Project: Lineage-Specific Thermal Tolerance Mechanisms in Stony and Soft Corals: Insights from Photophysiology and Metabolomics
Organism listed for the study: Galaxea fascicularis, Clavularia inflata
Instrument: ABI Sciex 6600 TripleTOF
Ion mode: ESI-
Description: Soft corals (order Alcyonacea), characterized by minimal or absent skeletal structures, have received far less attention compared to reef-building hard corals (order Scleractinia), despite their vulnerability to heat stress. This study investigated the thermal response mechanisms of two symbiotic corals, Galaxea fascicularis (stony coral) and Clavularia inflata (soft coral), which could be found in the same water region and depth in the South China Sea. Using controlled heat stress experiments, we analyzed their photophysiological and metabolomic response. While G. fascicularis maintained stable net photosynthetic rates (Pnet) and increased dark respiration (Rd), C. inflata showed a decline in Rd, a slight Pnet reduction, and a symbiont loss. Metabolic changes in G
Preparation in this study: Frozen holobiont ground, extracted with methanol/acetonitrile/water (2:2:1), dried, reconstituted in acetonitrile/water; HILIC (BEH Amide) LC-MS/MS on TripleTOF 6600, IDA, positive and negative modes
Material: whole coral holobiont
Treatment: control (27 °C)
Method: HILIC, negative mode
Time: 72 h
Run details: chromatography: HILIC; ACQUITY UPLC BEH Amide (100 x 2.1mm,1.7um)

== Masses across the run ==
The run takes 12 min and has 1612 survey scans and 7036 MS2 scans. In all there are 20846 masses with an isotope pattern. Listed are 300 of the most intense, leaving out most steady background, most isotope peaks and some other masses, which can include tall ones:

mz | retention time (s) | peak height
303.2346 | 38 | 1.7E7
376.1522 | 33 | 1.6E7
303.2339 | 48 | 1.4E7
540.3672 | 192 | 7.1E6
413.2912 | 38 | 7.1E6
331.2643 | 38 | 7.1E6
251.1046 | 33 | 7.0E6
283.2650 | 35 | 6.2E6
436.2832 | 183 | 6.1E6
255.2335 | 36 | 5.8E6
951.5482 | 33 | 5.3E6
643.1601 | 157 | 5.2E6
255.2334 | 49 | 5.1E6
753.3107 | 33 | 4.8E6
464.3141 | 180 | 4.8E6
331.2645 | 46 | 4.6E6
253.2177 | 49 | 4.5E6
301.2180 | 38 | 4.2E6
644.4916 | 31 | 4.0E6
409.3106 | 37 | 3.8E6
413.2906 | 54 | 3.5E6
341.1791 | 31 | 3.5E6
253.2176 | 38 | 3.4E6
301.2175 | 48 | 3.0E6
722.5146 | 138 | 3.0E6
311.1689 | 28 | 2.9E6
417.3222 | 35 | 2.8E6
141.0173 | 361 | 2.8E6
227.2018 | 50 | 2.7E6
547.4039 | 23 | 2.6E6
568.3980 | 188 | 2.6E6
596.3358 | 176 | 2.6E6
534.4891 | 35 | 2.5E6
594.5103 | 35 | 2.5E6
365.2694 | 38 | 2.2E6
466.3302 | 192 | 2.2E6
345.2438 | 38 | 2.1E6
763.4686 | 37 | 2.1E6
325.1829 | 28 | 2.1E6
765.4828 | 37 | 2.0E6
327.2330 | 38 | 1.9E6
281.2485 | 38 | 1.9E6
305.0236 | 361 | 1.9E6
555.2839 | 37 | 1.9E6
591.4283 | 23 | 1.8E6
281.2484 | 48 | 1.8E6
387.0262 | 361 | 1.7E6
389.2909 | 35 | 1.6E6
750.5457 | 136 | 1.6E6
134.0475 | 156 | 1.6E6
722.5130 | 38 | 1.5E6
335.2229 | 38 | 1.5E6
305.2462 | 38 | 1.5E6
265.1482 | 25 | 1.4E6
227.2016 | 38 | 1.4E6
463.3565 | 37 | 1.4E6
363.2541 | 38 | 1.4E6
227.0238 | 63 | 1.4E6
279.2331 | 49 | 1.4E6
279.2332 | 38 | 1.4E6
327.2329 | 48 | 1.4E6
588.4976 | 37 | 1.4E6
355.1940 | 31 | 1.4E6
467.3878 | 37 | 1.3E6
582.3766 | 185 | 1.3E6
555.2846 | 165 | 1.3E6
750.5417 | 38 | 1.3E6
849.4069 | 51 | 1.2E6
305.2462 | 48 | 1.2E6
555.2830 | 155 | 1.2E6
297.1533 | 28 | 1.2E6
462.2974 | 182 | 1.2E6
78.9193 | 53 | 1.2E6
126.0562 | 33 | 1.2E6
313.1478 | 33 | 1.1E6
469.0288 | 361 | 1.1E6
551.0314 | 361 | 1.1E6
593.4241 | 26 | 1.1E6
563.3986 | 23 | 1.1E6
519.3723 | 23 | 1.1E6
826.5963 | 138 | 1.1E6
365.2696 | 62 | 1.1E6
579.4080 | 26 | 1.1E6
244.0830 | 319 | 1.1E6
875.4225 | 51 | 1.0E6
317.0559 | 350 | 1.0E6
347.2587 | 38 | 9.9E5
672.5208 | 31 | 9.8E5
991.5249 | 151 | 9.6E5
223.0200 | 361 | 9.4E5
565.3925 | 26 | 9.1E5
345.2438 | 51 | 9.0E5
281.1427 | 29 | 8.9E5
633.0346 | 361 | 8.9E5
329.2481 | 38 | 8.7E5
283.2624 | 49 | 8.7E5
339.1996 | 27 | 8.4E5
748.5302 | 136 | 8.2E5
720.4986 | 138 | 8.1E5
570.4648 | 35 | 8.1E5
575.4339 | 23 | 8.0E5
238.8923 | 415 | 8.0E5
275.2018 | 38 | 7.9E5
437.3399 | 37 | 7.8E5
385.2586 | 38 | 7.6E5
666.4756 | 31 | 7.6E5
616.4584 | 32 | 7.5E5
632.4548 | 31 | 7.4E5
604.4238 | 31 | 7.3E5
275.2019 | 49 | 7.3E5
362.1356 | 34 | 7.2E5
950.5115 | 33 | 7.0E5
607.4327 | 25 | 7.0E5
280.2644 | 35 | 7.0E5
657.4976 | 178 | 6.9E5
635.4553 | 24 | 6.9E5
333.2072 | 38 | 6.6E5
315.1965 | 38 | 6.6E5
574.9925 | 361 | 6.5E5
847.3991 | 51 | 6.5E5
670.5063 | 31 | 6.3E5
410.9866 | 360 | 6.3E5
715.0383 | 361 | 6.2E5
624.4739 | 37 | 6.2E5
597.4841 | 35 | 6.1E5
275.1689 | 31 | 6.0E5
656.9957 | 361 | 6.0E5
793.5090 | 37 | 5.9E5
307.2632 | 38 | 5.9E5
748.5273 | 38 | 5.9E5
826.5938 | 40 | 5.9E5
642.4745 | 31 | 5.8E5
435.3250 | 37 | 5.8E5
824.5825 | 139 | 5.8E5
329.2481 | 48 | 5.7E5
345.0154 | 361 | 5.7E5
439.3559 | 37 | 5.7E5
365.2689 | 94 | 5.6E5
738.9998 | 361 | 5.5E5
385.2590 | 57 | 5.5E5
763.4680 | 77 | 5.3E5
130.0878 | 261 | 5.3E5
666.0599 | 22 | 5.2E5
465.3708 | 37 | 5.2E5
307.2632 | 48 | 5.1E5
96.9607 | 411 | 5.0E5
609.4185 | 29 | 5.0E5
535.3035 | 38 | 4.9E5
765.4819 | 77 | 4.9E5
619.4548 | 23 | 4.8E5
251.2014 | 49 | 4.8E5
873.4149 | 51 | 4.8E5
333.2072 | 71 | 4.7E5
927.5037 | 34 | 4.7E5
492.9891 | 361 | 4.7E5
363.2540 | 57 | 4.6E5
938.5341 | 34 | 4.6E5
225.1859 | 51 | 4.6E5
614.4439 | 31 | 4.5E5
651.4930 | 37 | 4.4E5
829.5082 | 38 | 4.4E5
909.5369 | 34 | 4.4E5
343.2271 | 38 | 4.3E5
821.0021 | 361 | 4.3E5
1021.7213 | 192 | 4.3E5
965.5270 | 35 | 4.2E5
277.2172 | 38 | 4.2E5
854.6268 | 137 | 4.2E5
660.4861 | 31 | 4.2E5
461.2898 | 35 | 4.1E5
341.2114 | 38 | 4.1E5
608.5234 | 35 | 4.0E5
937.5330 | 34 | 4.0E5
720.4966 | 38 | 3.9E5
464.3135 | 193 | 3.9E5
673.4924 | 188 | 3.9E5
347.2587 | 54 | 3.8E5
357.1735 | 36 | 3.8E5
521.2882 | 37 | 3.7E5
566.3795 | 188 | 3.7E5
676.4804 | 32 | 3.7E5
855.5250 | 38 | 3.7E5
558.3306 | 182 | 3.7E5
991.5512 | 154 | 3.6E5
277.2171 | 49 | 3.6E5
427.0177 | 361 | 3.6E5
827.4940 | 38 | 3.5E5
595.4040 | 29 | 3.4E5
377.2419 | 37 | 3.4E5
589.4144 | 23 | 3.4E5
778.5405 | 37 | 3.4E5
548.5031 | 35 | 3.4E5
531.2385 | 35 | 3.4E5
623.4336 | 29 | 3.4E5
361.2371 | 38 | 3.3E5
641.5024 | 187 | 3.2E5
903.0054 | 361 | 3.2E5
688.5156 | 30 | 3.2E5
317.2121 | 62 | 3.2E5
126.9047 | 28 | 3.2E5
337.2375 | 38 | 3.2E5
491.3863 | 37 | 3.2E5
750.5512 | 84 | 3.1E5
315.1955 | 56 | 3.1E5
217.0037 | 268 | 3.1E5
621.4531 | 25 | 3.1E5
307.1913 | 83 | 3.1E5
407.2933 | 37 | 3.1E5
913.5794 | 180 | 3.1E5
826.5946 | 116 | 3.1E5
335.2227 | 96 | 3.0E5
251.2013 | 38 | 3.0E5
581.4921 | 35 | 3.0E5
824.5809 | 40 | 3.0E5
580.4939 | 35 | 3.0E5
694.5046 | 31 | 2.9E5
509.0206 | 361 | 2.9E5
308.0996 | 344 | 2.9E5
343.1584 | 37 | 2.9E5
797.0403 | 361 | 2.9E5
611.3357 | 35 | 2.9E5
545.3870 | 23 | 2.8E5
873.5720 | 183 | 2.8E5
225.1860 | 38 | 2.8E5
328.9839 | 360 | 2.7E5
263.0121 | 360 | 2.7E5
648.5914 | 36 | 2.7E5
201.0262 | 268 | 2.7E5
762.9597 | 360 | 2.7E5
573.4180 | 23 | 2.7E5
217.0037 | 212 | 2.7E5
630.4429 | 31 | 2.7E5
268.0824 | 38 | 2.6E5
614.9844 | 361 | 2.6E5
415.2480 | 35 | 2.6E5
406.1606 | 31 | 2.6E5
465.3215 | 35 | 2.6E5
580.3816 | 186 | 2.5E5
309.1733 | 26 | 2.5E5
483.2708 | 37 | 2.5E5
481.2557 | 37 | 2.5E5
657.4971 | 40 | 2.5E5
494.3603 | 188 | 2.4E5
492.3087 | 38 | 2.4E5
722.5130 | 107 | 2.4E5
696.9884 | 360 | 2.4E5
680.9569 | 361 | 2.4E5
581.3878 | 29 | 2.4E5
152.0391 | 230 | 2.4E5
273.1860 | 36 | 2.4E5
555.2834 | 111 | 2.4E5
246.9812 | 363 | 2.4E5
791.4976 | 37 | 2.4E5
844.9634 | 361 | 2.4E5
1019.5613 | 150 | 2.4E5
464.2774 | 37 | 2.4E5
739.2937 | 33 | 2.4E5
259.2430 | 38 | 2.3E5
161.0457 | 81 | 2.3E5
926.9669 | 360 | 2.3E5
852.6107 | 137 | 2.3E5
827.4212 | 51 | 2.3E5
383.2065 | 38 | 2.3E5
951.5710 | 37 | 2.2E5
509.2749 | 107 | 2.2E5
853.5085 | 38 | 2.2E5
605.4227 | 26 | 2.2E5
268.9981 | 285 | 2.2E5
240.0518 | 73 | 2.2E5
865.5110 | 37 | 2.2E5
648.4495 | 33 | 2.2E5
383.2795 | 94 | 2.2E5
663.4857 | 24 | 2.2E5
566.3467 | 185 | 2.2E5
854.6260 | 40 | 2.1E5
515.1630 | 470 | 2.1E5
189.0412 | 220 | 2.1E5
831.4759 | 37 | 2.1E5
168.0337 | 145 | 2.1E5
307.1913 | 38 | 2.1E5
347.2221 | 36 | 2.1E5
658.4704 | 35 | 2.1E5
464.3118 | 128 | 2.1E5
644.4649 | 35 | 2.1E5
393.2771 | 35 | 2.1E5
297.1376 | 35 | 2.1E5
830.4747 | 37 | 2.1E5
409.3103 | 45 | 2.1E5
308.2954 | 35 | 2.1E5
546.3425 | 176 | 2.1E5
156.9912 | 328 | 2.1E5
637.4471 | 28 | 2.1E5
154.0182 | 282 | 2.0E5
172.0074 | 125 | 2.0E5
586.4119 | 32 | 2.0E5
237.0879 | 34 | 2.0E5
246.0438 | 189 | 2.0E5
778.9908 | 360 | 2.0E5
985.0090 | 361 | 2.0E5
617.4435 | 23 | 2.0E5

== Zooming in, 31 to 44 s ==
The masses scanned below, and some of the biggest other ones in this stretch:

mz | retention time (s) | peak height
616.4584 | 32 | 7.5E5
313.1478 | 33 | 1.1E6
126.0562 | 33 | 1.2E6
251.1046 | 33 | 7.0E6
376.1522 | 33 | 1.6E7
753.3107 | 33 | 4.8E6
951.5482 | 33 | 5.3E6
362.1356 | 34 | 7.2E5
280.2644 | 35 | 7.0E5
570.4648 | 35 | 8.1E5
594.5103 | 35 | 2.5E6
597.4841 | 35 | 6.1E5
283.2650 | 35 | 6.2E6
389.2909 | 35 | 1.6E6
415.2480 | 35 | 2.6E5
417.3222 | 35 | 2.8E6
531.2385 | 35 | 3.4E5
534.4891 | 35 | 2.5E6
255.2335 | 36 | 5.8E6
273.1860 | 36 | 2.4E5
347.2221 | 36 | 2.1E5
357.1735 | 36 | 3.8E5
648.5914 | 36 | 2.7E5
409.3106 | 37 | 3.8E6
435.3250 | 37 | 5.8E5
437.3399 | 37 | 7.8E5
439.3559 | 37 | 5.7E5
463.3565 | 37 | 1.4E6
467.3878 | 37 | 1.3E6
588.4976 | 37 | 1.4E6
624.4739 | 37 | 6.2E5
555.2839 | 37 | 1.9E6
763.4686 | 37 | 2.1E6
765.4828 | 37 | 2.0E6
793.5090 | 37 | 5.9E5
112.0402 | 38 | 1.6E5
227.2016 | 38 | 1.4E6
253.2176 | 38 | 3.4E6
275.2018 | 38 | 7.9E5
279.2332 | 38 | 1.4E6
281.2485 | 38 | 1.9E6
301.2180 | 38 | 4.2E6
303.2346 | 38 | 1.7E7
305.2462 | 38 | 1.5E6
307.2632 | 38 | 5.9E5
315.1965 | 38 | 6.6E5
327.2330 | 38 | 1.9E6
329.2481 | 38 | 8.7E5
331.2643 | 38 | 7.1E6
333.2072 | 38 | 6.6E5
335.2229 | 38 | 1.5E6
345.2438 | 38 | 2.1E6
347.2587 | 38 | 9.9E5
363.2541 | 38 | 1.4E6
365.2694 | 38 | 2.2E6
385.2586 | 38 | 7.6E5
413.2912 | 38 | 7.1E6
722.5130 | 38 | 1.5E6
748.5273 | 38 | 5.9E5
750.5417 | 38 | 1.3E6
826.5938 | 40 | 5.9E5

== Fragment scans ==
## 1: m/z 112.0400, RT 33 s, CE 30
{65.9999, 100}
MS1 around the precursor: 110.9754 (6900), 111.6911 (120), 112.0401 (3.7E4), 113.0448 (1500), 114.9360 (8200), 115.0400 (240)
Composition C5H6NO2-; not identified further. A better scan would help confirm this.

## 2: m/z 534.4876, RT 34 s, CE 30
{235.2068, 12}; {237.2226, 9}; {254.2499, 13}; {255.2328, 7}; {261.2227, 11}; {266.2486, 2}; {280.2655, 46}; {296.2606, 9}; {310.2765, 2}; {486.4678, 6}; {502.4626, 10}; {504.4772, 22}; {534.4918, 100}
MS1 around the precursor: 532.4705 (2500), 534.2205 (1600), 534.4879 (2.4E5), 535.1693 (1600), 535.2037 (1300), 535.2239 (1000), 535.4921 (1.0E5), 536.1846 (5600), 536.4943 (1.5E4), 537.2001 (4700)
Composition C34H64NO3-; not identified further. Confidence 1.00. Class: Sphingolipids.
Annotated peaks:
- 235.2068 C16H27O-
- 237.2226 C16H29O-
- 254.2499 C16H32NO-
- 255.2328 C16H31O2-
- 261.2227 C18H29O-
- 266.2486 C17H32NO-
- 280.2655 C18H34NO-
- 296.2606 C18H34NO2-
- 310.2765 C19H36NO2-
- 486.4678 C33H60NO- loss of CH4O2
- 502.4626 C33H60NO2- loss of CH4O
- 504.4772 C33H62NO2- loss of CH2O
- 534.4918 C34H64NO3- (precursor)

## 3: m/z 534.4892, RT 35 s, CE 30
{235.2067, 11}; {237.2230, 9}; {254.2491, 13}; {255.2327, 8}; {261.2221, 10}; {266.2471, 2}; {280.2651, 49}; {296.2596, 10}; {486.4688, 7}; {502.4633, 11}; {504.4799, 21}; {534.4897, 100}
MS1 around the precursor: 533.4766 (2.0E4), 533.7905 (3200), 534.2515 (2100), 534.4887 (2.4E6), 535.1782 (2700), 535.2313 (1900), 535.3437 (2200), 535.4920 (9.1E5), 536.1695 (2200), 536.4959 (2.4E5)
Composition C34H64NO3-; not identified further. Confidence 1.00. Class: Sphingolipids.
Annotated peaks:
- 235.2067 C16H27O-
- 237.2230 C16H29O-
- 254.2491 C16H32NO-
- 255.2327 C16H31O2-
- 261.2221 C18H29O-
- 280.2651 C18H34NO-
- 296.2596 C18H34NO2-
- 486.4688 C33H60NO- loss of CH4O2
- 502.4633 C33H60NO2- loss of CH4O
- 504.4799 C33H62NO2- loss of CH2O
- 534.4897 C34H64NO3- (precursor)

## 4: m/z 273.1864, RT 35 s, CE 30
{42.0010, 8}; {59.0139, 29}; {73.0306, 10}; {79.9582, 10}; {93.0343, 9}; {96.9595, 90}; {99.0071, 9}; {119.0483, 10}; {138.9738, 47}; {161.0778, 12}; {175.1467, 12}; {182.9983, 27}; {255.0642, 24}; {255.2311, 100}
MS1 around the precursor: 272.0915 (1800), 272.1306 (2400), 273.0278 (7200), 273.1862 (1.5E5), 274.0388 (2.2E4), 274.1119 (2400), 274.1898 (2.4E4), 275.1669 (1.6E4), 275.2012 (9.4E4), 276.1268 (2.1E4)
Composition C18H25O2-; not identified further. Another ion of the same compound would help confirm this. Some main peaks are unassigned, so the spectrum may be mixed.

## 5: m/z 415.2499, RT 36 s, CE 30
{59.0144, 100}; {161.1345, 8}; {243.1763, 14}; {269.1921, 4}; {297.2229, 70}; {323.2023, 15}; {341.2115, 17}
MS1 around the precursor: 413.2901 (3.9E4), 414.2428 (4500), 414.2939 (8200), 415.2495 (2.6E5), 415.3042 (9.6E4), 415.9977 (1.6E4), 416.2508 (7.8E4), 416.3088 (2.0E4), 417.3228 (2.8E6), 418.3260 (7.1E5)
Composition C25H35O5-; not identified further. Confidence 0.95.
Annotated peaks:
- 59.0144 C2H3O2-
- 161.1345 C12H17-
- 243.1763 C17H23O-
- 269.1921 C19H25O-
- 297.2229 C21H29O-
- 323.2023 C22H27O2- loss of C3H8O3
- 341.2115 C22H29O3- loss of C3H6O2

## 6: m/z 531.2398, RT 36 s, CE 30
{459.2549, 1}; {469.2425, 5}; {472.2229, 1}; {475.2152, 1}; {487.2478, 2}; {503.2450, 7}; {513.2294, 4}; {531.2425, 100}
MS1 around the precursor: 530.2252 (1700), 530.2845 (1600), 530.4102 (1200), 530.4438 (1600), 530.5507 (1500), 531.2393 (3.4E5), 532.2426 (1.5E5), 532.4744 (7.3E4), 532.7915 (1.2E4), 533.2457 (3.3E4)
Formula only (level 4): C23H30F2N10O3, [M-H]-.
Annotated peaks:
- 459.2549 C21H29F2N10- loss of C2O3
- 469.2425 C21H29N10O3- loss of C2F2
- 472.2229 C21H27FN9O3- loss of C2H2FN
- 475.2152 C20H25F2N10O2- loss of C3H4O
- 487.2478 C22H29F2N10O- loss of CO2
- 503.2450 C22H29F2N10O2- loss of CO
- 513.2294 C23H27F2N10O2- loss of H2O
- 531.2425 C23H29F2N10O3- (precursor)

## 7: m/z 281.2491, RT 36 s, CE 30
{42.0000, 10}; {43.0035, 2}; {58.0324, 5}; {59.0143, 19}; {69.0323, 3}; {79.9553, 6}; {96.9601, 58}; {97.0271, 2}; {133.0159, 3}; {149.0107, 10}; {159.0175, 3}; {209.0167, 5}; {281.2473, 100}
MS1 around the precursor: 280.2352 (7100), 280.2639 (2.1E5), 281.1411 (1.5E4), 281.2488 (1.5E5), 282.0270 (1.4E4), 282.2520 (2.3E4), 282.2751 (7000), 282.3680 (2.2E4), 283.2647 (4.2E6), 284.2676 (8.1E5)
Composition C18H33O2-; not identified further. A better scan would help confirm this.

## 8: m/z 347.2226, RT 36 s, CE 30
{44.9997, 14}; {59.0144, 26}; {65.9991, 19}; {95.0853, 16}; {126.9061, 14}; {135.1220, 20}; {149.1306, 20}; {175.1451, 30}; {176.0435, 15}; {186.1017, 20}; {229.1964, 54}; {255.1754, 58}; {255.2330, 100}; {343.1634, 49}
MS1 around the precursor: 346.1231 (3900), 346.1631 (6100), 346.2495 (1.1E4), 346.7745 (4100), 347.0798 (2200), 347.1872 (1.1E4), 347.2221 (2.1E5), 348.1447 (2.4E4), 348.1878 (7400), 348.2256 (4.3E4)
Composition C21H31O4-; not identified further.

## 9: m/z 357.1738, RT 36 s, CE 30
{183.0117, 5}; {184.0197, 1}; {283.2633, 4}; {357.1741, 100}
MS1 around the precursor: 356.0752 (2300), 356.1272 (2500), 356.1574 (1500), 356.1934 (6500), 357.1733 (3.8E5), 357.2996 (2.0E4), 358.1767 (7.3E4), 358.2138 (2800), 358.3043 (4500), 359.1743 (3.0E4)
Ion C18H29O5S-, likely [M+HCOO]- of C17H28O3S; structure open. Confidence 0.92. Class: Benzene and substituted derivatives. Another ion of the same compound would help confirm this.
Annotated peaks:
- 183.0117 C8H7O3S-
- 184.0197 C8H8O3S-•
- 357.1741 C18H29O5S- (precursor)

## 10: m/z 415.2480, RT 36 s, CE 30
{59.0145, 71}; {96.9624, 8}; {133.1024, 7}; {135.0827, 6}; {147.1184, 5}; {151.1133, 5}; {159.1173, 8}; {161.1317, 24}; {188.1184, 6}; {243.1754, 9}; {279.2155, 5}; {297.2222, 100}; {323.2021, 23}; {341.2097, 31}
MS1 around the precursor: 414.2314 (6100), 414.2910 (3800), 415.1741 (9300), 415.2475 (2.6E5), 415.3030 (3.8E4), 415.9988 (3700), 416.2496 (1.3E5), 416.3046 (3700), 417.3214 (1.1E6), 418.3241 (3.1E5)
Composition C25H35O5-; not identified further. Confidence 0.95.
Annotated peaks:
- 59.0145 C2H3O2-
- 133.1024 C10H13-
- 147.1184 C11H15-
- 151.1133 C10H15O-
- 159.1173 C12H15-
- 243.1754 C17H23O-
- 297.2222 C21H29O-
- 323.2021 C22H27O2- loss of C3H8O3

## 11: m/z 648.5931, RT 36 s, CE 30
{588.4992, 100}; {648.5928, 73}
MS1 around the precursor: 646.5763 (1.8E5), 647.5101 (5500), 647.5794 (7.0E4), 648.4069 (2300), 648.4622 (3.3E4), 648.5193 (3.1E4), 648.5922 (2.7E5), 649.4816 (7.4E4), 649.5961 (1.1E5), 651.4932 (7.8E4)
Tentative composition C41H78NO4-. Some main peaks are unassigned, so the spectrum may be mixed.

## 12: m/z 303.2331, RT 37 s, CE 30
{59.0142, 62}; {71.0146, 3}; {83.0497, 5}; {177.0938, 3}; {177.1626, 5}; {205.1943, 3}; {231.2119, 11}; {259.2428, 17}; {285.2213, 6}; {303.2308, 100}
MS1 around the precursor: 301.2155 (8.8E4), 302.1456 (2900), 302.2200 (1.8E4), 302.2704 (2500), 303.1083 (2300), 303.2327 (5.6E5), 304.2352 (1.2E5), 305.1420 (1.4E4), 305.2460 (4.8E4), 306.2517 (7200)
Neutral losses: CO2 to 259.2428. Formula candidates: C20H31O2- 0.95. The first would be C20H32O2 as [M-H]-. Under C20H31O2-: assigned product ions: 285.2213 C20H29O-, 259.2428 C19H31-, 231.2119 C17H27-, 83.0497 C5H7O-, 71.0146 C3H3O2-, 59.0142 C2H3O2-.

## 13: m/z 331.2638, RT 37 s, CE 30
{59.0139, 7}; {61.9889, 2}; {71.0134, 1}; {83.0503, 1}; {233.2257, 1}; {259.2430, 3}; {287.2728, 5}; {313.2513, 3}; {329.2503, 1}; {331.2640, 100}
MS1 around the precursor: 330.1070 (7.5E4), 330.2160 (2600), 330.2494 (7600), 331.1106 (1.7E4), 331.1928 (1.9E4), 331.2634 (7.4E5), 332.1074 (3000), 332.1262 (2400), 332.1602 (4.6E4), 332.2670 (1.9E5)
Composition C22H35O2-; not identified further. Confidence 1.00.
Annotated peaks:
- 59.0139 C2H3O2-
- 71.0134 C3H3O2-
- 83.0503 C5H7O-
- 259.2430 C19H31- loss of C3H4O2
- 287.2728 C21H35- loss of CO2
- 331.2640 C22H35O2- (precursor)

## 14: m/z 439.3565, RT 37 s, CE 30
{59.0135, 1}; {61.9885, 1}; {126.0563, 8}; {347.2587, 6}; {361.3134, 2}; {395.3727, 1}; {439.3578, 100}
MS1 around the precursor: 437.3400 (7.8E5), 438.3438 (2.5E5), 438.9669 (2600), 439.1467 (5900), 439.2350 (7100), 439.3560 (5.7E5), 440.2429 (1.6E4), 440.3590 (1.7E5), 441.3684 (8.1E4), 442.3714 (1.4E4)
By mass alone: 126.0563 C6H8NO2-, 59.0135 C2H3O2-.

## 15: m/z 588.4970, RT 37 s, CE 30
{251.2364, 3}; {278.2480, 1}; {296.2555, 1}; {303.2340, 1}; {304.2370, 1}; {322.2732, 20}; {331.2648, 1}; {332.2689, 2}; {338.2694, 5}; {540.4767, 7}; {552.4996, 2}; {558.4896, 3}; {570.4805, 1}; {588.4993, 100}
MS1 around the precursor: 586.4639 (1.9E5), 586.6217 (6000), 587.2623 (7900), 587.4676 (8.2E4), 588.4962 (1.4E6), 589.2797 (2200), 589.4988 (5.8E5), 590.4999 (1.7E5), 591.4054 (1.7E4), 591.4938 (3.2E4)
Tentative composition C37H66NO4-.

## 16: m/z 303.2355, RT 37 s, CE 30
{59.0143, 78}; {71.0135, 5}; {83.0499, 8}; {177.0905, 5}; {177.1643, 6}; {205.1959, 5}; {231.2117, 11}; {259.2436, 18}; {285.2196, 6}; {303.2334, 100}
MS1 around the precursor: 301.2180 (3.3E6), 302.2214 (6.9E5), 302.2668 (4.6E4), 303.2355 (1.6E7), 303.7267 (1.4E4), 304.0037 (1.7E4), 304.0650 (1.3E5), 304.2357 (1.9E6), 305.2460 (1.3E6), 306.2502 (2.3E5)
By mass alone: 71.0135 C3H3O2-, 59.0143 C2H3O2-. Formula candidates: C17H35O2S- 0.11.

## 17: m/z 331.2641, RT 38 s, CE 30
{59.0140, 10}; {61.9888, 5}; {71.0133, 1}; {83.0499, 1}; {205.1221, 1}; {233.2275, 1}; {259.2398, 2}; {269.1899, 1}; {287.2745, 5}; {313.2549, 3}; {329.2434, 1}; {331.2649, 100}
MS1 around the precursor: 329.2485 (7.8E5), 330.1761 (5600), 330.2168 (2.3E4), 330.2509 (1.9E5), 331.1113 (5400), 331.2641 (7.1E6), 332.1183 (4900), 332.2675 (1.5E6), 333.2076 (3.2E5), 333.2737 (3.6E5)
Composition C22H35O2-; not identified further. Confidence 1.00. Class: Fatty Acyls.
Annotated peaks:
- 59.0140 C2H3O2-
- 71.0133 C3H3O2-
- 83.0499 C5H7O-
- 233.2275 C17H29- loss of C5H6O2
- 269.1899 C19H25O-
- 287.2745 C21H35- loss of CO2
- 313.2549 C22H33O- loss of H2O
- 331.2649 C22H35O2- (precursor)

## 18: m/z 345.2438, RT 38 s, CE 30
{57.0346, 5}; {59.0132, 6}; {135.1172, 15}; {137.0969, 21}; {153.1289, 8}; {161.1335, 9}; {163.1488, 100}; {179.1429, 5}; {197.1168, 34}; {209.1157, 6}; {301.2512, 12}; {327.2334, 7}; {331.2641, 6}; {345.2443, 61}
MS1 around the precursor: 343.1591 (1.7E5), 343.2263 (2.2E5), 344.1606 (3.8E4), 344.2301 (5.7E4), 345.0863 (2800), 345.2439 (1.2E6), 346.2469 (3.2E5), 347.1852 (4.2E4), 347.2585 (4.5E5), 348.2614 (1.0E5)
A weak lead: FA 22:5;O, C22H34O3, [M-H]-. Confidence 0.52.
Annotated peaks:
- 57.0346 C3H5O-
- 59.0132 C2H3O2-
- 135.1172 C10H15-
- 137.0969 C9H13O-
- 153.1289 C10H17O-
- 161.1335 C12H17-
- 163.1488 C12H19-
- 327.2334 C22H31O2- loss of H2O
- 345.2443 C22H33O3- (precursor)

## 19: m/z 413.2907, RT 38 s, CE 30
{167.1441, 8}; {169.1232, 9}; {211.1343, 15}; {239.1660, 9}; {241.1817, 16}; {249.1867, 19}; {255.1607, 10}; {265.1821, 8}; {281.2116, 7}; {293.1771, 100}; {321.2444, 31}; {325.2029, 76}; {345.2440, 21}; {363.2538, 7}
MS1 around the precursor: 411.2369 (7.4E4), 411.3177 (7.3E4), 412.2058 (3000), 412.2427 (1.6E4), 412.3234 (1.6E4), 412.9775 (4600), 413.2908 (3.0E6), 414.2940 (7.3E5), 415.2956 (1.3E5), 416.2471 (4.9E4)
Tentative composition C23H41O6-. Confidence 0.59.
Annotated peaks:
- 167.1441 C11H19O-
- 169.1232 C10H17O2-
- 211.1343 C12H19O3-
- 239.1660 C14H23O3-
- 241.1817 C14H25O3-
- 249.1867 C16H25O2-
- 255.1607 C14H23O4-
- 265.1821 C16H25O3-
- 281.2116 C17H29O3-
- 321.2444 C20H33O3- loss of C3H8O3
- 325.2029 C18H29O5- loss of C5H12O
- 345.2440 C22H33O3-
- 363.2538 C22H35O4-

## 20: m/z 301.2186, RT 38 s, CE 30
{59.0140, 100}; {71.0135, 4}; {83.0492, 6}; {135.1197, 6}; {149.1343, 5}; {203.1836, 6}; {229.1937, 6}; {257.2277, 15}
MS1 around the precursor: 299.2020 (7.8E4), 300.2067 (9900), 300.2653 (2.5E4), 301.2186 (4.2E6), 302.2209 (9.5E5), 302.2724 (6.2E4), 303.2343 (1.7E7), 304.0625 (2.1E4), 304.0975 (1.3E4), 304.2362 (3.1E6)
Ion C20H29O2-, likely [M-H]- of C20H30O2; structure open. A better scan would help confirm this. Confidence 0.73.
Annotated peaks:
- 59.0140 C2H3O2-
- 71.0135 C3H3O2-
- 149.1343 C11H17-
- 257.2277 C19H29- loss of CO2

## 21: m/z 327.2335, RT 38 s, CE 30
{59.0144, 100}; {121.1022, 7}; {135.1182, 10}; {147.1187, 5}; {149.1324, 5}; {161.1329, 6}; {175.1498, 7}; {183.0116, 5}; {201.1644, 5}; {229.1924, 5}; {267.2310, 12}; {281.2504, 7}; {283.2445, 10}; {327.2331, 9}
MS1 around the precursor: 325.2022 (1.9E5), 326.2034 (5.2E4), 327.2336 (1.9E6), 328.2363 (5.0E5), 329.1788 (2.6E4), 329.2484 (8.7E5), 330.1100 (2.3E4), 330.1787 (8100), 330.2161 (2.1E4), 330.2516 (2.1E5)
Elutes with scan 18, and the two masses fit one molecule, C22H34O3, as [M-H]- there and [M-H-H2O]- here. From this scan alone: [M-H]- of FA 22:6, C22H32O2. Confidence 0.94.
Annotated peaks:
- 59.0144 C2H3O2-
- 121.1022 C9H13-
- 135.1182 C10H15-
- 147.1187 C11H15-
- 161.1329 C12H17-
- 175.1498 C13H19-
- 201.1644 C15H21-
- 283.2445 C21H31- loss of CO2
- 327.2331 C22H31O2- (precursor)

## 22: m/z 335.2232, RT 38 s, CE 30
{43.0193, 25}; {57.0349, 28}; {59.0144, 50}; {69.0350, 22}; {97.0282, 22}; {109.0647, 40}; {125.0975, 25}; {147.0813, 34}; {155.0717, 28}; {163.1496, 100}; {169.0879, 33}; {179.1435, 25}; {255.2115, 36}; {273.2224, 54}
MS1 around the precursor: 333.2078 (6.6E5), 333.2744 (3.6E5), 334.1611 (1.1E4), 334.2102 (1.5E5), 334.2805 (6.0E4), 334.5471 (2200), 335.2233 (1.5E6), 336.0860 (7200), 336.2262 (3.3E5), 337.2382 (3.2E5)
A weak lead: FA 20:4;O2, C20H32O4, [M-H]-. Confidence 0.54.
Annotated peaks:
- 43.0193 C2H3O-
- 57.0349 C3H5O-
- 59.0144 C2H3O2-
- 69.0350 C4H5O-
- 125.0975 C8H13O-
- 147.0813 C10H11O-
- 155.0717 C8H11O3-
- 163.1496 C12H19-
- 169.0879 C9H13O3-
- 179.1435 C12H19O-
- 255.2115 C19H27- loss of CH4O4
- 273.2224 C19H29O- loss of CH2O3

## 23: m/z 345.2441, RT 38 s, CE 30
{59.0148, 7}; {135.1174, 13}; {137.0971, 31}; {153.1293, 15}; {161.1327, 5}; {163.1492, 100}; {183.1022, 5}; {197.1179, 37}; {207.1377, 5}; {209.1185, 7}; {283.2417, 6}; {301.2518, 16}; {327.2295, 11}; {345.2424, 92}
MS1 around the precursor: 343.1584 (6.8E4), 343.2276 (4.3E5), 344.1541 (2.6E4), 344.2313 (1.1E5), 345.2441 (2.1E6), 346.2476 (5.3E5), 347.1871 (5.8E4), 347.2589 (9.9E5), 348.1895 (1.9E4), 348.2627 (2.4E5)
Appears at about the same time as scan 19, which has this ion among its fragments, so it may be a piece broken off in the ion source. From this scan alone: A weak lead: FA 22:5;O, C22H34O3, [M-H]-. Confidence 0.53.
Annotated peaks:
- 59.0148 C2H3O2-
- 135.1174 C10H15-
- 137.0971 C9H13O-
- 153.1293 C10H17O-
- 161.1327 C12H17-
- 163.1492 C12H19-
- 183.1022 C10H15O3-
- 197.1179 C11H17O3-
- 209.1185 C12H17O3-
- 283.2417 C21H31- loss of CH2O3
- 345.2424 C22H33O3- (precursor)

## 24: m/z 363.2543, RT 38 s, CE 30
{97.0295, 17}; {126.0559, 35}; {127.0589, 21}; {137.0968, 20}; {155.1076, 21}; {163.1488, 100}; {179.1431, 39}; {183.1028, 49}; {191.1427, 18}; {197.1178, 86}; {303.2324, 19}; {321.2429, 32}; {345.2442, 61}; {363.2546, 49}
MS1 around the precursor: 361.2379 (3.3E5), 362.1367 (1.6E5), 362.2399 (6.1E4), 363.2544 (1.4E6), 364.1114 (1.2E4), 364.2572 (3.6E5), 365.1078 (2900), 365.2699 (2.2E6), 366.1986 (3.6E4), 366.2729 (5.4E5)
Composition C22H35O4-; not identified further. Confidence 1.00.
Annotated peaks:
- 97.0295 C5H5O2-
- 137.0968 C9H13O-
- 155.1076 C9H15O2-
- 163.1488 C12H19-
- 179.1431 C12H19O-
- 183.1028 C10H15O3-
- 197.1178 C11H17O3-
- 303.2324 C20H31O2- loss of C2H4O2
- 321.2429 C20H33O3- loss of C2H2O
- 345.2442 C22H33O3- loss of H2O
- 363.2546 C22H35O4- (precursor)

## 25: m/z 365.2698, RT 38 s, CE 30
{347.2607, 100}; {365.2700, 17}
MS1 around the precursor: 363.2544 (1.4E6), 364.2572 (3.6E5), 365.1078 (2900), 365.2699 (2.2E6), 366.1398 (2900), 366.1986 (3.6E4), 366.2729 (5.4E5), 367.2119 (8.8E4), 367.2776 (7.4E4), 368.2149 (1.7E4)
Ion C22H37O4-, likely [M-H]- of C22H38O4; structure open. Confidence 0.99.
Annotated peaks:
- 347.2607 C22H35O3- loss of H2O
- 365.2700 C22H37O4- (precursor)

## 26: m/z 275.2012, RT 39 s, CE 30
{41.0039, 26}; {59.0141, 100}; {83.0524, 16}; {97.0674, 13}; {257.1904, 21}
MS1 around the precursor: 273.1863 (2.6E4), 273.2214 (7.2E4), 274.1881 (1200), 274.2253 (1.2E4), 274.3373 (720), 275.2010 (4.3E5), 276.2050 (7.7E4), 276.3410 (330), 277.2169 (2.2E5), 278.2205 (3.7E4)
Composition C18H27O2-; not identified further. Confidence 0.99.
Annotated peaks:
- 41.0039 C2HO-
- 59.0141 C2H3O2-
- 257.1904 C18H25O- loss of H2O

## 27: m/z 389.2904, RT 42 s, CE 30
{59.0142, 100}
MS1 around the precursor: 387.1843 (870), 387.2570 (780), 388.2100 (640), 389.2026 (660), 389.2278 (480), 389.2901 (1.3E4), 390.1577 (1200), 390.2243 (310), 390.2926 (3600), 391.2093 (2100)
Tentative composition C21H41O6-. Confidence 0.85.
Annotated peaks:
- 59.0142 C2H3O2-

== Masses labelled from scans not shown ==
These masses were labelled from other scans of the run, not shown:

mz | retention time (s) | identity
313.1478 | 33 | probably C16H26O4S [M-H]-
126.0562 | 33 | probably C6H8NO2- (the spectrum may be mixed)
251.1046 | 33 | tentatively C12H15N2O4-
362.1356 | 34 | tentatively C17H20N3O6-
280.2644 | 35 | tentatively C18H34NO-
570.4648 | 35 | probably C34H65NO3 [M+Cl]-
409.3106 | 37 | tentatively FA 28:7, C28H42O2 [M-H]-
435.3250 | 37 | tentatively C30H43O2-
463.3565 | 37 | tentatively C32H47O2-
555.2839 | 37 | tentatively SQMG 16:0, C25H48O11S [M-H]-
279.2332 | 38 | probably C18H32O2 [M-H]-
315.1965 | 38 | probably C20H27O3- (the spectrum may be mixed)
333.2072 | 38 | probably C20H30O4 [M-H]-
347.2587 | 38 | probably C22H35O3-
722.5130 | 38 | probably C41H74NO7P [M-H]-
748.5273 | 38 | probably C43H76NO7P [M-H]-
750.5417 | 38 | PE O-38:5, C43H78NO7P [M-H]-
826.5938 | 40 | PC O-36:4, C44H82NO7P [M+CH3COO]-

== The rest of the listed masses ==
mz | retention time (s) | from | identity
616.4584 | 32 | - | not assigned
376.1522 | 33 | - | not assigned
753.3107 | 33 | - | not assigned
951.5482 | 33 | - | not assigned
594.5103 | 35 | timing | probably [M+CH3COO]- of the molecule that gives 570.4648 (C34H65NO3)
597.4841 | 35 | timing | probably [M+NO3]- of the molecule that gives 570.4648 (C34H65NO3)
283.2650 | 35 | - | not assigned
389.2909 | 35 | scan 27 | tentatively C21H41O6-
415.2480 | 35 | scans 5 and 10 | C25H35O5-
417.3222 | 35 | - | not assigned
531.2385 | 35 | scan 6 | probably C23H30F2N10O3 [M-H]-
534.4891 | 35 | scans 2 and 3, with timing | probably [M-H]- of the molecule that gives 570.4648 (C34H65NO3)
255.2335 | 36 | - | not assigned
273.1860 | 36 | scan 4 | probably C18H25O2- (the spectrum may be mixed)
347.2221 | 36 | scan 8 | probably C21H31O4-
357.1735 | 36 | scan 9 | probably C17H28O3S [M+HCOO]-
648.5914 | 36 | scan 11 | tentatively C41H78NO4- (the spectrum may be mixed)
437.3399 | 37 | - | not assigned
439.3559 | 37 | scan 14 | not assigned
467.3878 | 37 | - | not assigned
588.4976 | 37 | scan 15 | tentatively C37H66NO4-
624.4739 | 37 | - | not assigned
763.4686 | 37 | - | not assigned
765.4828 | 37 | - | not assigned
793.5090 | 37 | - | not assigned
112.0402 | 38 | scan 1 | probably C5H6NO2-
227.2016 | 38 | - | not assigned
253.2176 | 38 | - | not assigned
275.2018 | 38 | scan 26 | C18H27O2-
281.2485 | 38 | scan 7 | probably C18H33O2-
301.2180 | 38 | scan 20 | probably C20H30O2 [M-H]-
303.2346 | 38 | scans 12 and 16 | not assigned
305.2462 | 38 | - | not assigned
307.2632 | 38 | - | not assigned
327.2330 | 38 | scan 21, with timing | FA 22:6, C22H32O2 [M-H]-, though it may just be [M-H-H2O]- of the molecule that gives 345.2438 (tentatively FA 22:5;O)
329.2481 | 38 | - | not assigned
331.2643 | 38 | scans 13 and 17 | C22H35O2-
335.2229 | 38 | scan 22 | tentatively FA 20:4;O2, C20H32O4 [M-H]-
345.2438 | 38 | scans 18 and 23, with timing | tentatively FA 22:5;O, C22H34O3 [M-H]-, though it may just be an in-source fragment of the molecule that gives 413.2912 (tentatively C23H41O6-)
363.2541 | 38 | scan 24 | C22H35O4-
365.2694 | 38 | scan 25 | probably C22H38O4 [M-H]-
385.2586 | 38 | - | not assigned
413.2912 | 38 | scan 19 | tentatively C23H41O6-

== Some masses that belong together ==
- At 35 s, 4 masses probably come from one molecule, C34H65NO3: 570.4648 [M+Cl]-, 534.4891 [M-H]-, 594.5103 [M+CH3COO]- and 597.4841 [M+NO3]-.